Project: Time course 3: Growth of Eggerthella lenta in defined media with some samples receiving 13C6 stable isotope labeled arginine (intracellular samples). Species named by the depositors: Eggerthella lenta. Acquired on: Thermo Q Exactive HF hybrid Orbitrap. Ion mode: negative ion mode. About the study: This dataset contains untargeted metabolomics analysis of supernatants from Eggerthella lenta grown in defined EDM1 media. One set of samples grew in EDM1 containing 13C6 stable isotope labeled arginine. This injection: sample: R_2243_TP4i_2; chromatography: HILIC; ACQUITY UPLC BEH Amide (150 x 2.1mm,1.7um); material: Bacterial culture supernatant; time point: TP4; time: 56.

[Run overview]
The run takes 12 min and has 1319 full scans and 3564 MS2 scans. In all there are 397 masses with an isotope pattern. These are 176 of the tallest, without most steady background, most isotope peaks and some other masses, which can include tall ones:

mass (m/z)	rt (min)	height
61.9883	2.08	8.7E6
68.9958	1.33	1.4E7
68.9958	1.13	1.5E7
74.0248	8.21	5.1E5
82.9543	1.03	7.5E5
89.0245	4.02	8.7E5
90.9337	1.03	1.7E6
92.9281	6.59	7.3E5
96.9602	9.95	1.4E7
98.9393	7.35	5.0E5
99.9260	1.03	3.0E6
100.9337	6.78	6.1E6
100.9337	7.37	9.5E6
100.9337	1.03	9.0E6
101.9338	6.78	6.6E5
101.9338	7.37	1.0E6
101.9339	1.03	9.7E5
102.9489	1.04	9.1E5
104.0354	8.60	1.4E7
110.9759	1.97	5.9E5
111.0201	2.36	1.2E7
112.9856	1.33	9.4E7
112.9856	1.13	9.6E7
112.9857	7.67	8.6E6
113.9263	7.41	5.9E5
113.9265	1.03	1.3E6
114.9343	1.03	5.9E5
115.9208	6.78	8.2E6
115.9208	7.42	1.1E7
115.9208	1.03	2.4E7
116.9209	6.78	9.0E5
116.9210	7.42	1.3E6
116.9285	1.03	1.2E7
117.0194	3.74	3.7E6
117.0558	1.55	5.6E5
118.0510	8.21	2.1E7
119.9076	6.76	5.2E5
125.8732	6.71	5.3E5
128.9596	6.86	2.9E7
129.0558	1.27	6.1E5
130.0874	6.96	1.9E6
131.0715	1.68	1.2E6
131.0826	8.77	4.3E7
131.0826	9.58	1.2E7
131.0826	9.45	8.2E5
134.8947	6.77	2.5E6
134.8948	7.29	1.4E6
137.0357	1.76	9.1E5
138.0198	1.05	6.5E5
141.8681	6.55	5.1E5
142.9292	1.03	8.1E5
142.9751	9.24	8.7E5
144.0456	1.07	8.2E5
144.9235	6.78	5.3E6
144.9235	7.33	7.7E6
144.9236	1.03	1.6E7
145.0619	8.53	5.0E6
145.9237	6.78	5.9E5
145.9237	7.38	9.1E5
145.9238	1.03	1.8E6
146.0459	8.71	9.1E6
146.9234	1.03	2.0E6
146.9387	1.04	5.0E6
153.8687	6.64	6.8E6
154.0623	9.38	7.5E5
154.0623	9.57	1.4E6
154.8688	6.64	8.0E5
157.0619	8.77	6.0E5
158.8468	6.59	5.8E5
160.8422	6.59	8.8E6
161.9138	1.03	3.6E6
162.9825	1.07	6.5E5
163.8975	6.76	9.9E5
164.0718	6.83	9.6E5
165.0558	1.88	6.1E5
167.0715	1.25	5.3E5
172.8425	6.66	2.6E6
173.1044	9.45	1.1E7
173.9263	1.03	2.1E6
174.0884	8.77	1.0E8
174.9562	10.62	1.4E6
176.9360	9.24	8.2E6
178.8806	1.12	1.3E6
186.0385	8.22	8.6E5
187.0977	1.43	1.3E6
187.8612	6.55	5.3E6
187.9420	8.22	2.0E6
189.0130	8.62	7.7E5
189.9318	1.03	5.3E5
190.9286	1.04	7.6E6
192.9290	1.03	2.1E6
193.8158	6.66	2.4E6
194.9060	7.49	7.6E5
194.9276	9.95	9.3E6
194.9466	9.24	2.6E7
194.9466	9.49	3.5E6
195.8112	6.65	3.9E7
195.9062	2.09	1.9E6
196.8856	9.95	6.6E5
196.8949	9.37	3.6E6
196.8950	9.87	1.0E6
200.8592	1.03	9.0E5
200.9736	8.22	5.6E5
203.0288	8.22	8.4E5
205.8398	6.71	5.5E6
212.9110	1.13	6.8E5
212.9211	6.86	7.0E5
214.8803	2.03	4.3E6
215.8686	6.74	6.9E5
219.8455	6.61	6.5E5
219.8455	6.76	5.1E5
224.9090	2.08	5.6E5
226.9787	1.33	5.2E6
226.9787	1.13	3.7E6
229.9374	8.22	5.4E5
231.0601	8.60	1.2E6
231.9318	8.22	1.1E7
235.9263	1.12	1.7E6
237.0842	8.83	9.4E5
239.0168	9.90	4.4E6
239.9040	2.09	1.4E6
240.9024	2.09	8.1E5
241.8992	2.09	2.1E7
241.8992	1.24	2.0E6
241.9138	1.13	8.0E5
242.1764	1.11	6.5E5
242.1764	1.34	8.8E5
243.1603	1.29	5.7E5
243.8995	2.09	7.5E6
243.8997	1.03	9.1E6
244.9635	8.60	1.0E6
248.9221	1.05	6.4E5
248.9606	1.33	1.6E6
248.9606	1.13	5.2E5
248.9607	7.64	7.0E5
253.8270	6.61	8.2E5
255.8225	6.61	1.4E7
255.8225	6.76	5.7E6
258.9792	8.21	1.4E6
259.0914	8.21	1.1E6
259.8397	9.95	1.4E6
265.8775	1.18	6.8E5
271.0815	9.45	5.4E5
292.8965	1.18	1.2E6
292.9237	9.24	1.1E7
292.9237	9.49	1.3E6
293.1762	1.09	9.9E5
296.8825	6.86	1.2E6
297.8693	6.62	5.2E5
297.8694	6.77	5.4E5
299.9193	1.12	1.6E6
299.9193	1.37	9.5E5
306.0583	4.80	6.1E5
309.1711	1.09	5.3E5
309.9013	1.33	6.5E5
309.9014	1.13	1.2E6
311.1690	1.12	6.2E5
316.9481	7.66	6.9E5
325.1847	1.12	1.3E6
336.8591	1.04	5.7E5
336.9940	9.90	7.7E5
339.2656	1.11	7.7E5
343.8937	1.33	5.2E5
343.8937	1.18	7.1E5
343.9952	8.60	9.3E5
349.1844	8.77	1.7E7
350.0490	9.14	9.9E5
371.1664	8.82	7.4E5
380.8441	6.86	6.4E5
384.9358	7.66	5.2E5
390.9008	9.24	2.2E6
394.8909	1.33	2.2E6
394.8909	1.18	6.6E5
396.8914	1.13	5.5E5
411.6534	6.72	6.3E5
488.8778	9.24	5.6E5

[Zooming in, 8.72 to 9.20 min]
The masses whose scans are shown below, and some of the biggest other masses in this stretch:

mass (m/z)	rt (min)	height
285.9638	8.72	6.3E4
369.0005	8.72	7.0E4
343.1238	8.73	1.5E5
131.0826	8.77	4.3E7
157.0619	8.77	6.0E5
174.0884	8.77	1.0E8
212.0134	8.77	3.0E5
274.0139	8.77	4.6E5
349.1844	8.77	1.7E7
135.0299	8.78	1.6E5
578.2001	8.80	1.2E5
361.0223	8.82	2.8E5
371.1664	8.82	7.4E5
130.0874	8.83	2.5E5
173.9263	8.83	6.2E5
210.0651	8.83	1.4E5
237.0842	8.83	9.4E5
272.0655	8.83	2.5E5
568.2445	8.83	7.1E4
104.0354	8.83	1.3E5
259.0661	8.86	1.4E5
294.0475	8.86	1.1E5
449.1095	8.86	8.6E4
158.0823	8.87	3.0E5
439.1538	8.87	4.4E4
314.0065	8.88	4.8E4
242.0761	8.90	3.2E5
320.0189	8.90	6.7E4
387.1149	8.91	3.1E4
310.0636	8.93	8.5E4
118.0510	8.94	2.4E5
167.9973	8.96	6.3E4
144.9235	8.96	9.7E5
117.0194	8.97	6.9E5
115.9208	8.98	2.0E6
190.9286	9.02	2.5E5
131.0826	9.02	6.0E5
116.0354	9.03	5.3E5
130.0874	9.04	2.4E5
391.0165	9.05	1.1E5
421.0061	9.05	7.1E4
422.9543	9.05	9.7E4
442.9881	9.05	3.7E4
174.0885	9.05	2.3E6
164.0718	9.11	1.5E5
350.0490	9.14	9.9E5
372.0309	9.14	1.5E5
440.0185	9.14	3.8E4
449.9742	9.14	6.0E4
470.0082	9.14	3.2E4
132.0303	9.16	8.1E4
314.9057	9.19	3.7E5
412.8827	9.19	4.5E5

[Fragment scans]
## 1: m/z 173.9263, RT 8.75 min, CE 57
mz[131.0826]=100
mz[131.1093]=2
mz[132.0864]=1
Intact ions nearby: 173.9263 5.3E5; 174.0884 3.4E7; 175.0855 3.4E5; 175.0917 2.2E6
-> Reads as metal adduct ion. This scan alone may not settle the call. The spectrum may be mixed.

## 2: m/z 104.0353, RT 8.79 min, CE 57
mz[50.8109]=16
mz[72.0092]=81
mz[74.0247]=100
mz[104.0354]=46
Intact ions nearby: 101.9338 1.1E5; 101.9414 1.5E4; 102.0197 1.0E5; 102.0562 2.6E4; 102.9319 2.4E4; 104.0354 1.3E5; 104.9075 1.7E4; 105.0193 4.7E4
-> Mass differences fit CH2O to 74.0247, CH4O to 72.0092. Likely SERINE, NC(CO)C(=O)O (C3H7NO3, [M-H]-).
Ranked candidates for C3H7NO3 [M-H]-:
- 89% SERINE, NC(CO)C(=O)O
- 11% not listed

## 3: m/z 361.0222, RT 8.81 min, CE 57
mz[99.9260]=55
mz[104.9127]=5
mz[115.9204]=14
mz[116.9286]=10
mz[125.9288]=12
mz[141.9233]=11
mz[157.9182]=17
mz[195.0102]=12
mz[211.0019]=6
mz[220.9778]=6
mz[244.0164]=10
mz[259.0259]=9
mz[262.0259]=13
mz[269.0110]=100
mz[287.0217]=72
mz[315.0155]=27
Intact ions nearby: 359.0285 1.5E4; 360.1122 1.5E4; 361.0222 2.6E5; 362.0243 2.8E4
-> Reads as metal adduct ion.

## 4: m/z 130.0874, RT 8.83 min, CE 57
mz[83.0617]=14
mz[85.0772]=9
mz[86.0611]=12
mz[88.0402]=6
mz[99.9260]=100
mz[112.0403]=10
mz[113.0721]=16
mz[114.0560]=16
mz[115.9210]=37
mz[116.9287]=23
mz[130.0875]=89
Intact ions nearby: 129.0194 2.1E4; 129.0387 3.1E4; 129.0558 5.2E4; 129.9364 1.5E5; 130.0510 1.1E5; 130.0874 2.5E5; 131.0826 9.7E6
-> Ion formula probably C6H12NO2-. This scan alone may not settle the call. Much of the strong signal is not assigned to this ion. The spectrum may be mixed.

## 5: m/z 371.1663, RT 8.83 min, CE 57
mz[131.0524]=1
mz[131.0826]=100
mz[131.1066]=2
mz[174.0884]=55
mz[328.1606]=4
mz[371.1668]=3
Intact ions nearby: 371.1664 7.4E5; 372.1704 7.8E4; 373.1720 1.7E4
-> Ion formula probably C12H24N6NaO6-. Another ion of the same compound would help confirm this.

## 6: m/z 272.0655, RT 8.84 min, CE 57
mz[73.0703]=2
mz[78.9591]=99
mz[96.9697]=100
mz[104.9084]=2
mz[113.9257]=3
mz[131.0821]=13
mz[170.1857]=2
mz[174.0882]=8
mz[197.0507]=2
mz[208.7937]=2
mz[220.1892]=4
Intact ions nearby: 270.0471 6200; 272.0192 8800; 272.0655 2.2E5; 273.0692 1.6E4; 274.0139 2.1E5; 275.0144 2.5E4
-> Candidate ion formulas, none certain: C6H15N3O7P-, score 0.16. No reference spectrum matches.

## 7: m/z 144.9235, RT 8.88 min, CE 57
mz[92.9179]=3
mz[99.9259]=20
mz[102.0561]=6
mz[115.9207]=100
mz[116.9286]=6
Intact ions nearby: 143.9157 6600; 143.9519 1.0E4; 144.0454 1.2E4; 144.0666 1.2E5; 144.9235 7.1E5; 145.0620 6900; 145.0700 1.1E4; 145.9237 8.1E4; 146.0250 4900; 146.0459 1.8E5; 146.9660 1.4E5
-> Reads as metal adduct ion. This scan alone may not settle the call.

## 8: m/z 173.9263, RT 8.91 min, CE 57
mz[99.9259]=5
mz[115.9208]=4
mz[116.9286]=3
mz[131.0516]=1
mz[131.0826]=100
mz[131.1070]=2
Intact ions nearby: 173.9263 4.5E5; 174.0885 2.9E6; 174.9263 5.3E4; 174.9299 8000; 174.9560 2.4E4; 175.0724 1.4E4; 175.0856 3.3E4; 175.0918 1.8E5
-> Reads as metal adduct ion. This scan alone may not settle the call. The spectrum may be mixed.

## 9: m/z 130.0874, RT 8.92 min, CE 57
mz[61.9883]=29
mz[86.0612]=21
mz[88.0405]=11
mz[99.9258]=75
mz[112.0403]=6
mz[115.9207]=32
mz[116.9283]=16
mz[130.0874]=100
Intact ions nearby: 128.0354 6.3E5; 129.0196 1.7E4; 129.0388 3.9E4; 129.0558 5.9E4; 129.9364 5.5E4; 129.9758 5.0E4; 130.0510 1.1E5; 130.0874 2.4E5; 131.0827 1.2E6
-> Mass differences fit C3H6 to 88.0405. Assigned ions: 88.0405 C3H6NO2-, 86.0612 C4H8NO-. Ion formula probably C6H12NO2-. Much of the strong signal is not assigned to this ion.

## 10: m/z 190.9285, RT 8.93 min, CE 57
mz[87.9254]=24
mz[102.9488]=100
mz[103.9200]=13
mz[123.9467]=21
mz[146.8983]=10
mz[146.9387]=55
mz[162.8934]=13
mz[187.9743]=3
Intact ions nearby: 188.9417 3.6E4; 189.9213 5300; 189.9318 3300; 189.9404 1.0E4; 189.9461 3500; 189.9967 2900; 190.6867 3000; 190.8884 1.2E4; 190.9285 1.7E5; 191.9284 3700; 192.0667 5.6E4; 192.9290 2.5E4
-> Reads as inorganic or metal-containing ion.

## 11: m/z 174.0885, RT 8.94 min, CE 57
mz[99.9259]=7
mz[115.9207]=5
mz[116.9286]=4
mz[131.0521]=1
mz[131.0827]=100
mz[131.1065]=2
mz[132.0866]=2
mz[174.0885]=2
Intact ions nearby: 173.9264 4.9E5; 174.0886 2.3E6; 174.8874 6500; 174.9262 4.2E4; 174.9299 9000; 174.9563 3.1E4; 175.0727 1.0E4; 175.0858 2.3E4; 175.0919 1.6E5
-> Mass differences fit HNCO to 131.0827. Likely Citrulline, NC(=O)NCCCC(N)C(=O)O (C6H13N3O3, [M-H]-). Class: Carboxylic acids and derivatives.
Ranked candidates for C6H13N3O3 [M-H]-:
- 88% Citrulline, NC(=O)NCCCC(N)C(=O)O
- 12% not listed

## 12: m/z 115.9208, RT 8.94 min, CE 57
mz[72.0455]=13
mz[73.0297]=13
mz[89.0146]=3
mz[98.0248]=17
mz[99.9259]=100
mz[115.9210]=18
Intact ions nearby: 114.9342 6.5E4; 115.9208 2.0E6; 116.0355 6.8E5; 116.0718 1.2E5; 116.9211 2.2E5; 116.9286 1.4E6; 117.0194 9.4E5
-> No confident formula. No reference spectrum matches.

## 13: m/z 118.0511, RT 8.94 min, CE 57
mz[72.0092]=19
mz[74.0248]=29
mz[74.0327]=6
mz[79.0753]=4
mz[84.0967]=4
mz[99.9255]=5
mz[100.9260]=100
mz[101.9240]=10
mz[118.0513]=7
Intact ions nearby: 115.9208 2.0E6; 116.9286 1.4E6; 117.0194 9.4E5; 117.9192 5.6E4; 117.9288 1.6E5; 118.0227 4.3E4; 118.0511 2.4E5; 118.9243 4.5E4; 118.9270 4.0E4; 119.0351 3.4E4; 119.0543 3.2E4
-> Composition C4H8NO3-; not identified further. This scan alone may not settle the call. The spectrum may be mixed.

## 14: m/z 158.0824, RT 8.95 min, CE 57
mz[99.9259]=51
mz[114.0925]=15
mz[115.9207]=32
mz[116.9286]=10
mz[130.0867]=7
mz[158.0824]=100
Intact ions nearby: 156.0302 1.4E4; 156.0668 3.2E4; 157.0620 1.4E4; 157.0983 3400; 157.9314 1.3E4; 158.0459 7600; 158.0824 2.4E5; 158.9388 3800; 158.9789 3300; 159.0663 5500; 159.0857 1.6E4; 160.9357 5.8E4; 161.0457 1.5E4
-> Reads as inorganic or metal-containing ion.

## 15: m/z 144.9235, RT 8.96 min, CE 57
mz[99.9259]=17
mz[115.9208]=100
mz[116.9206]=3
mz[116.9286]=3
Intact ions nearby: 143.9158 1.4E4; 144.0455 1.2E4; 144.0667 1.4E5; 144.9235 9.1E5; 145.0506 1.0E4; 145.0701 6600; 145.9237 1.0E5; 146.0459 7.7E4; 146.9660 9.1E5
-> Reads as inorganic or metal-containing ion.

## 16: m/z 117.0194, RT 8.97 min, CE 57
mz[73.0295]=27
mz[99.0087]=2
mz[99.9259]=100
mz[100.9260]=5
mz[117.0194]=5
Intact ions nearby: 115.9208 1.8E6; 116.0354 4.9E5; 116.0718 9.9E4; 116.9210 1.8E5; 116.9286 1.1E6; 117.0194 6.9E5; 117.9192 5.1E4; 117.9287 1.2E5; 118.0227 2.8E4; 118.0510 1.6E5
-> Composition C4H5O4-; not identified further. The spectrum may be mixed.

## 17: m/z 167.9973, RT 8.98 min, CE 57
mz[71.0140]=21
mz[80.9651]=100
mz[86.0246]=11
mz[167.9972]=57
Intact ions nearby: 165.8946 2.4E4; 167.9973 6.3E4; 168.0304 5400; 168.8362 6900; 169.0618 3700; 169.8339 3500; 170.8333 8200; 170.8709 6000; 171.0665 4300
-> Ion C3H6NO5S-, likely [M-H]- of C3H7NO5S; structure open.
Ranked candidates for C3H7NO5S [M-H]-:
- 17% cysteic acid, NC(CS(=O)(=O)O)C(=O)O
- 83% not listed

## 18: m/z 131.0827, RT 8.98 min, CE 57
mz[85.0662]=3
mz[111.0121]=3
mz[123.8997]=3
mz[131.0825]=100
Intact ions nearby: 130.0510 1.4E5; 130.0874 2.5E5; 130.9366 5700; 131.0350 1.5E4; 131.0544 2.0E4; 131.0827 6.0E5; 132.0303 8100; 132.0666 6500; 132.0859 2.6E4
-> Ion formula probably C5H11N2O2-. May be an in-source fragment.

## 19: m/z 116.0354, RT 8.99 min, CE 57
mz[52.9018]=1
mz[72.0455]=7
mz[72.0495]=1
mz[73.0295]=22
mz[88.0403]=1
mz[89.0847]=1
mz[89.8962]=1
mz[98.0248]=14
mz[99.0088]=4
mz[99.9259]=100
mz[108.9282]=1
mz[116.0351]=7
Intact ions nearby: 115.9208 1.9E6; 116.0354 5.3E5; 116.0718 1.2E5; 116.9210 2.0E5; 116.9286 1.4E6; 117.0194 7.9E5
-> Composition C4H6NO3-; not identified further. Much of the strong signal is not assigned to this ion. The spectrum may be mixed.

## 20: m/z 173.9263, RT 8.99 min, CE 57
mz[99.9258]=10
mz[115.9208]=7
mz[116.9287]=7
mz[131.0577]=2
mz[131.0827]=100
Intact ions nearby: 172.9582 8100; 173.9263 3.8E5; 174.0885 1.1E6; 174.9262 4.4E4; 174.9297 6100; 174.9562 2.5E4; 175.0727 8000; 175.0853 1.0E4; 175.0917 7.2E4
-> Reads as metal adduct ion. This scan alone may not settle the call. The spectrum may be mixed.

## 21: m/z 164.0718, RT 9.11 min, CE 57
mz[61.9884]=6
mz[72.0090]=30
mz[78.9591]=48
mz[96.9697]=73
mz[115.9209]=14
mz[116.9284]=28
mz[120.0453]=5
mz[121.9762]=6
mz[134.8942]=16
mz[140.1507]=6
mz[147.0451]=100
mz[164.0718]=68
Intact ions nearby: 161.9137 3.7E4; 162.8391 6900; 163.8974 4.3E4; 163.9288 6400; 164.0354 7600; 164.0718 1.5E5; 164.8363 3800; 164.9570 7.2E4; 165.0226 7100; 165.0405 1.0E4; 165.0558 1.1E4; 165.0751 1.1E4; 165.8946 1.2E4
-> Mass differences fit NH3 to 147.0451. Peaks explained: 147.0451 C9H7O2-, 72.0090 C2H2NO2-. Likely Phenylalanine, NC(Cc1ccccc1)C(=O)O or a close isomer (C9H11NO2, [M-H]-).

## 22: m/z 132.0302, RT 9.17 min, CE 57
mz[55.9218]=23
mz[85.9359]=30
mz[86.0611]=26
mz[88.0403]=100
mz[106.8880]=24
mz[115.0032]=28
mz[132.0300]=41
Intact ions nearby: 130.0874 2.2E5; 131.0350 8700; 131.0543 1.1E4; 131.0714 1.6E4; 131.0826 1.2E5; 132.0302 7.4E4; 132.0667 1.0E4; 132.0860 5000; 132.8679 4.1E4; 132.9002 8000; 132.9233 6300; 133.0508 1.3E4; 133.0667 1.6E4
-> Mass differences fit NH3 to 115.0032, CO2 to 88.0403. Tentatively Aspartic acid, NC(CC(=O)O)C(=O)O (C4H7NO4, [M-H]-).
Ranked candidates for C4H7NO4 [M-H]-:
- 61% Aspartic acid, NC(CC(=O)O)C(=O)O
- 39% not listed

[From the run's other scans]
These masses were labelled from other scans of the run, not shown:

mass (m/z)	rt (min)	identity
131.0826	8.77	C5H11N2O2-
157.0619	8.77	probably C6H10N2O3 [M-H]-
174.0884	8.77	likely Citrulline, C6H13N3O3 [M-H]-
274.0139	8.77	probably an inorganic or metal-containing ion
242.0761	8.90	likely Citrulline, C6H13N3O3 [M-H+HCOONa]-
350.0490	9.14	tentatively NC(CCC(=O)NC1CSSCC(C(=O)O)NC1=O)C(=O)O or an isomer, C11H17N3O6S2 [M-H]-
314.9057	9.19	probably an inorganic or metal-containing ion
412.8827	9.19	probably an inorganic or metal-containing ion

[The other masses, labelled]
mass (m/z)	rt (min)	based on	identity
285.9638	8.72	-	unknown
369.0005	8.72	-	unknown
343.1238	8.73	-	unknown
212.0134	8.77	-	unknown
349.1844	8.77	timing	probably [2M-H]- of the molecule that gives 174.0884 (likely Citrulline)
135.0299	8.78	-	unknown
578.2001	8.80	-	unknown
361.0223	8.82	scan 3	probably a metal adduct ion
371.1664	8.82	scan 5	tentatively C12H24N6NaO6-
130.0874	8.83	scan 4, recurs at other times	tentatively C6H12NO2- (the spectrum may be mixed) (perhaps background, or a peak's tail)
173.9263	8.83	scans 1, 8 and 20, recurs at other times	probably a metal adduct ion (perhaps background, or a peak's tail)
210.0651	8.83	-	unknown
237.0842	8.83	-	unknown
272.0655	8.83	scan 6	unknown
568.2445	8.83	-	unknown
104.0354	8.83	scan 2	likely SERINE, C3H7NO3 [M-H]-
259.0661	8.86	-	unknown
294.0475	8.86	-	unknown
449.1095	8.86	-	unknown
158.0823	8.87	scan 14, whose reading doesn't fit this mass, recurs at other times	unknown (perhaps background, or a peak's tail)
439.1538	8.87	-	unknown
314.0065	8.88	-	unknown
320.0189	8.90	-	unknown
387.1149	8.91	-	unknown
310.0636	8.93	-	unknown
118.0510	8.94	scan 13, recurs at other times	probably C4H8NO3- (the spectrum may be mixed) (perhaps background, or a peak's tail)
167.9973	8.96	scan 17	probably C3H7NO5S [M-H]-
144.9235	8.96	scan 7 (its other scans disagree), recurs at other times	probably a metal adduct ion (perhaps background, or a peak's tail)
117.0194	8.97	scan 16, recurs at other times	probably C4H5O4- (the spectrum may be mixed) (perhaps background, or a peak's tail)
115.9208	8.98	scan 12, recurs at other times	unknown (perhaps background, or a peak's tail)
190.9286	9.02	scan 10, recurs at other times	probably an inorganic or metal-containing ion (perhaps background, or a peak's tail)
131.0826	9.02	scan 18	tentatively C5H11N2O2-
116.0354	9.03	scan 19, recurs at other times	probably C4H6NO3- (the spectrum may be mixed) (perhaps background, or a peak's tail)
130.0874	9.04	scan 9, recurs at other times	tentatively C6H12NO2- (the spectrum may be mixed) (perhaps background, or a peak's tail)
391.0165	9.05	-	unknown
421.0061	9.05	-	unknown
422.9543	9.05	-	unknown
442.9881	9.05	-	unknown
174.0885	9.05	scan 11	likely Citrulline, C6H13N3O3 [M-H]-
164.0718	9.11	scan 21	likely Phenylalanine or an isomer, C9H11NO2 [M-H]-
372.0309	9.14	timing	probably [M+Na-2H]- of the molecule that gives 350.0490 (tentatively NC(CCC(=O)NC1CSSCC(C(=O)O)NC1=O)C(=O)O or an isomer)
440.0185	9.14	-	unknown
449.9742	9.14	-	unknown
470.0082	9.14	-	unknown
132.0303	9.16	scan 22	tentatively Aspartic acid, C4H7NO4 [M-H]-

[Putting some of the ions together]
- At 8.77 min, 2 masses probably come from one molecule, likely Citrulline (C6H13N3O3): 174.0884 [M-H]- and 349.1844 [2M-H]-.
- At 9.14 min, 2 masses probably come from one molecule, tentatively NC(CCC(=O)NC1CSSCC(C(=O)O)NC1=O)C(=O)O or an isomer (C11H17N3O6S2): 350.0490 [M-H]- and 372.0309 [M+Na-2H]-.